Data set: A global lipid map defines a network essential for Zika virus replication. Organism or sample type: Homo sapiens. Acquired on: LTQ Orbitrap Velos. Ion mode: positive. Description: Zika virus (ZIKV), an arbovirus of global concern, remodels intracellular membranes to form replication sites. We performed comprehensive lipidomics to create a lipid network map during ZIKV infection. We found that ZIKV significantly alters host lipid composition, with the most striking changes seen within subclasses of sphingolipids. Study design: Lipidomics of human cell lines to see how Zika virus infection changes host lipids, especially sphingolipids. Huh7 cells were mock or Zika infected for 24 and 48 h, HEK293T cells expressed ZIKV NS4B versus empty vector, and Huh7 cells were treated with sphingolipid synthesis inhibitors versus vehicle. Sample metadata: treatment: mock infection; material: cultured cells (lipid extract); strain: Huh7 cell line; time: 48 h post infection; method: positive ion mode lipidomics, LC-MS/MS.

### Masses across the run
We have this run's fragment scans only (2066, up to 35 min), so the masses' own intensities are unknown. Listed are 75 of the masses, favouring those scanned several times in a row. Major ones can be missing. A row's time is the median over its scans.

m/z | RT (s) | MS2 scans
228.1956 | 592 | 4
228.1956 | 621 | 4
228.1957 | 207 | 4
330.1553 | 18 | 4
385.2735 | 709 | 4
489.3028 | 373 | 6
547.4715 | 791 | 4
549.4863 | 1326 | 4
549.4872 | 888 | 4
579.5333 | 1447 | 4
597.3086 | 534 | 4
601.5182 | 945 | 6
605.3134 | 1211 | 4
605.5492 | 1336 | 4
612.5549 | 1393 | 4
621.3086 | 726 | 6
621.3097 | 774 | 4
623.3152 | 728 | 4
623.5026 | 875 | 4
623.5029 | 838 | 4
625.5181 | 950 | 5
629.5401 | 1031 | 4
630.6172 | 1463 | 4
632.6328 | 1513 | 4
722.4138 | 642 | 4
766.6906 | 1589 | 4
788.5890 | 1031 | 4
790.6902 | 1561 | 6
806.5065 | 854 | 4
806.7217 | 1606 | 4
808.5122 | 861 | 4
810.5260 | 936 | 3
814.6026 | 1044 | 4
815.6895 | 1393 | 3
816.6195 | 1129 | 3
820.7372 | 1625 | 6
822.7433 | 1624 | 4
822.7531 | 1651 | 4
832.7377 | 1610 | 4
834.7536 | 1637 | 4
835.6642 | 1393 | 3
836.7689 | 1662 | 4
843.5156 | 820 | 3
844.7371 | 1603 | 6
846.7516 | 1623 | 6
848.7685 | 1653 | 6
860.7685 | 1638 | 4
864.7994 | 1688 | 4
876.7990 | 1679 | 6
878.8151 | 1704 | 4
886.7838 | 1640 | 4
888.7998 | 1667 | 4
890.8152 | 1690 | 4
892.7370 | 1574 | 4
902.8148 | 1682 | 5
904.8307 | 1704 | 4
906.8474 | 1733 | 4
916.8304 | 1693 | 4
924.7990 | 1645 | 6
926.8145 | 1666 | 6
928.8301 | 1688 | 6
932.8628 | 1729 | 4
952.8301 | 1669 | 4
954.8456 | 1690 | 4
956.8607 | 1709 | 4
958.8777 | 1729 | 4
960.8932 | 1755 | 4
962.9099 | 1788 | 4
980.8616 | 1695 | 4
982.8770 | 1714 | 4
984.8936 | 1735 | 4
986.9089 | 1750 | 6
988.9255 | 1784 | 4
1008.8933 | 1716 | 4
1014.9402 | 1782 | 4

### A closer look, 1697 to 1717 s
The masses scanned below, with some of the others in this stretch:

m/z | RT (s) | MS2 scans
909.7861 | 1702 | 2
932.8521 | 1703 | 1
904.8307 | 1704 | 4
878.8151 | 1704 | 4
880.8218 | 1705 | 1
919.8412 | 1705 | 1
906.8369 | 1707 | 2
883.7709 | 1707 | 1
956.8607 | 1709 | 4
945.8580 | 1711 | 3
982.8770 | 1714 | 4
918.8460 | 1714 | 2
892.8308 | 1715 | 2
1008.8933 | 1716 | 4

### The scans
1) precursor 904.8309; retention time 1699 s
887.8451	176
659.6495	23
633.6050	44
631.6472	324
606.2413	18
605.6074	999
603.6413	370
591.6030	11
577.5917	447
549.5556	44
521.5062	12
Best ion formula, uncertain: C57H110NO6+. A better scan would help confirm this.

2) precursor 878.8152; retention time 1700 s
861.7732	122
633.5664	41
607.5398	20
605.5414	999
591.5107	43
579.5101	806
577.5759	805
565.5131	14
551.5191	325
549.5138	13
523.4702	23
Composition C55H108NO6+; not identified further.

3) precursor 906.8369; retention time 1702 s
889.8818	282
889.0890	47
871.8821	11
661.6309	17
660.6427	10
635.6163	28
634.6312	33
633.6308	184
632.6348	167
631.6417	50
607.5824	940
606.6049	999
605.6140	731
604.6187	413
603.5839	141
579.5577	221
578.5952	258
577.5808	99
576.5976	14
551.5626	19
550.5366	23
Best ion formula, uncertain: C57H110NO6+. The selected precursor is its M+2 isotope peak.

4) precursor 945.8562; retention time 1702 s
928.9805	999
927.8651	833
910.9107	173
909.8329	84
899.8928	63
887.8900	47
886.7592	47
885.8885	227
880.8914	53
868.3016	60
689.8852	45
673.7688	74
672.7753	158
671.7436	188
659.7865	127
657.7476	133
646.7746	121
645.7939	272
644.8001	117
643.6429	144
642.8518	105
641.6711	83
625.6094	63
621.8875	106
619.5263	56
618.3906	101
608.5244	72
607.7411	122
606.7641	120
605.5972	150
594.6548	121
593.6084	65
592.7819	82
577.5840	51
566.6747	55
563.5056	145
Composition C59H113N2O6+; not identified further. Another ion of the same compound would help confirm this. Much of the strong signal is not assigned to this ion.

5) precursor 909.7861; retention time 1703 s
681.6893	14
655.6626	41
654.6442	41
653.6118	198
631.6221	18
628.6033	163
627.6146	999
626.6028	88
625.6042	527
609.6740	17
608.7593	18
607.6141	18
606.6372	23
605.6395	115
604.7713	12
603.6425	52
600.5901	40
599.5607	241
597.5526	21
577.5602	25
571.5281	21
Composition C57H106NaO6+; not identified further. A better scan would help confirm this.

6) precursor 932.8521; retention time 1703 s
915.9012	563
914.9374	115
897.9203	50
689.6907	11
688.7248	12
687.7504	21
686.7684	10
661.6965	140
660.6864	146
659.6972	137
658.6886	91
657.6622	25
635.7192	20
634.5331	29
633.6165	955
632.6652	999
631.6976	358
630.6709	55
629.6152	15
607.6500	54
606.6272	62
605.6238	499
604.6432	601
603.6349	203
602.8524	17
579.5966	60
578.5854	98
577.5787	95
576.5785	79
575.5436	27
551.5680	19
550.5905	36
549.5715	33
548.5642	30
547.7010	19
Best ion formula, uncertain: C59H112NO6+. The selected precursor is its M+2 isotope peak.

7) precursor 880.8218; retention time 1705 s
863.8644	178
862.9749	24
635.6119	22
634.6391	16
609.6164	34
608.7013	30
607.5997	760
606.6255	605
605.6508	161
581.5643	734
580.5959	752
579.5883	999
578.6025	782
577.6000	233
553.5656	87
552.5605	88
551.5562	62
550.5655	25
Best ion formula, uncertain: C55H108NO6+. The selected precursor is its M+2 isotope peak.

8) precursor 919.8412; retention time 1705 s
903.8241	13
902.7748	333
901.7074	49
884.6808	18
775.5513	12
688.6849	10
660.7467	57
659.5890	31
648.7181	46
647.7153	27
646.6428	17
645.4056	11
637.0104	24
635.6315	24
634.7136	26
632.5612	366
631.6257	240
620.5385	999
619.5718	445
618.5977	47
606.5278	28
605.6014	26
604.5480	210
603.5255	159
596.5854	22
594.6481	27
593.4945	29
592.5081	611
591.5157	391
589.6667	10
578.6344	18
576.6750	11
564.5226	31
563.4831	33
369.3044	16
Best ion formula, uncertain: C57H111N2O6+. Another ion of the same compound would help confirm this. (p = 0.82).
Annotated peaks:
592.5081: C37H68O5+•
604.5480: C35H74NO6+
620.5385: C39H72O5+•
632.5612: C40H74NO4+

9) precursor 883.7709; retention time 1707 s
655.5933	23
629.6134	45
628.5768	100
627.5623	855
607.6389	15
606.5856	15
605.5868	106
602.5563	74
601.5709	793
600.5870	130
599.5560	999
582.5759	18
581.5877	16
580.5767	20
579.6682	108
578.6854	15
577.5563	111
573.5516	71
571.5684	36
Best ion formula, uncertain: C55H104NaO6+. A better scan would help confirm this.

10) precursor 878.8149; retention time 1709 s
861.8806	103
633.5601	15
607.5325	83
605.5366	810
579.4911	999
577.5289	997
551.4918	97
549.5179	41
Best ion formula, uncertain: C55H108NO6+.

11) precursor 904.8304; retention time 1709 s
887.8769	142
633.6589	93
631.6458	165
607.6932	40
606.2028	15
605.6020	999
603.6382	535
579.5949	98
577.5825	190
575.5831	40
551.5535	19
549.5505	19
Composition C57H110NO6+; not identified further. A better scan would help confirm this.

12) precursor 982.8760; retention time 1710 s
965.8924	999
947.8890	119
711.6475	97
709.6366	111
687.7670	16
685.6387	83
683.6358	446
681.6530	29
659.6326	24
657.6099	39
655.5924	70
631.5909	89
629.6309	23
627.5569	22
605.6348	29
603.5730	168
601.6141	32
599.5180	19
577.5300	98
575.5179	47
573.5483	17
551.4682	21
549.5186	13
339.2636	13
Composition C63H116NO6+; not identified further. A better scan would help confirm this. Much of the strong signal is not assigned to this ion.

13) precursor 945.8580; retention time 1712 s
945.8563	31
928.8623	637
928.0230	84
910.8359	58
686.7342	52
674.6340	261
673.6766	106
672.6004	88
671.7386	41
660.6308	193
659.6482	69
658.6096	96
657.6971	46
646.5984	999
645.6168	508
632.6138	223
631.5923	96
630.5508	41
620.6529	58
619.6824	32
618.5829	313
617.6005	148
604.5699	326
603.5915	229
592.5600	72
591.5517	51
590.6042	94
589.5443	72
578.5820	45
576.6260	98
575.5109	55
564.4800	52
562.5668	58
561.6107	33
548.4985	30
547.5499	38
Best ion formula, uncertain: C59H113N2O6+. Another ion of the same compound would help confirm this. (p = 0.78).
Annotated peaks:
618.5829: C40H76NO3+
645.6168: C43H81O3+
646.5984: C38H80NO6+
660.6308: C43H82NO3+
674.6340: C43H82N2O3+•
945.8563: C59H113N2O6+ precursor

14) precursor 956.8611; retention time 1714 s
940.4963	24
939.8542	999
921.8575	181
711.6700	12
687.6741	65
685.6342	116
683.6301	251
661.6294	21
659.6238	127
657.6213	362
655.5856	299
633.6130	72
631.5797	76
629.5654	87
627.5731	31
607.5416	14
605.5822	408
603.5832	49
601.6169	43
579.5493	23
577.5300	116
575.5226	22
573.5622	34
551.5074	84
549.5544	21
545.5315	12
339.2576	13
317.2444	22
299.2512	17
Best ion formula, uncertain: C61H114NO6+.

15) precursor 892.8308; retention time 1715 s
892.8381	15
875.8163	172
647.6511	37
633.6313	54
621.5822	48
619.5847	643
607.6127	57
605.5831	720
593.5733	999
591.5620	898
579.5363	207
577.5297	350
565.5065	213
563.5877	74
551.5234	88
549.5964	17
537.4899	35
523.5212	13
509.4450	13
Best ion formula, uncertain: C56H110NO6+. A better scan would help confirm this.

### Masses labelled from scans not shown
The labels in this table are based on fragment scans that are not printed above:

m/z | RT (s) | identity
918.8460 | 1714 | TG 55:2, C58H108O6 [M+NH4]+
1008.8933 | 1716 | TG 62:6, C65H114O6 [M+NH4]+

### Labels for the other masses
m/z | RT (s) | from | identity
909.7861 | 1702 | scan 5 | probably C57H106NaO6+
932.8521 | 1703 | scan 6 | perhaps an isotope peak of C59H112NO6+
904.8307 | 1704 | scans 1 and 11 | tentatively C57H110NO6+
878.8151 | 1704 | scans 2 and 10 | probably C55H108NO6+
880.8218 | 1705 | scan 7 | perhaps an isotope peak of C55H108NO6+
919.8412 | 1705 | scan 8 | tentatively C57H111N2O6+
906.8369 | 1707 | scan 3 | perhaps an isotope peak of C57H110NO6+
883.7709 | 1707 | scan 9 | tentatively C55H104NaO6+
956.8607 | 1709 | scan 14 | tentatively C61H114NO6+
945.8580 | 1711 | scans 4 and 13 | probably C59H113N2O6+ (the spectrum may be mixed)
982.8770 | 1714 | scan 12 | probably C63H116NO6+ (the spectrum may be mixed)
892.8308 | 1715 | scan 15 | tentatively C56H110NO6+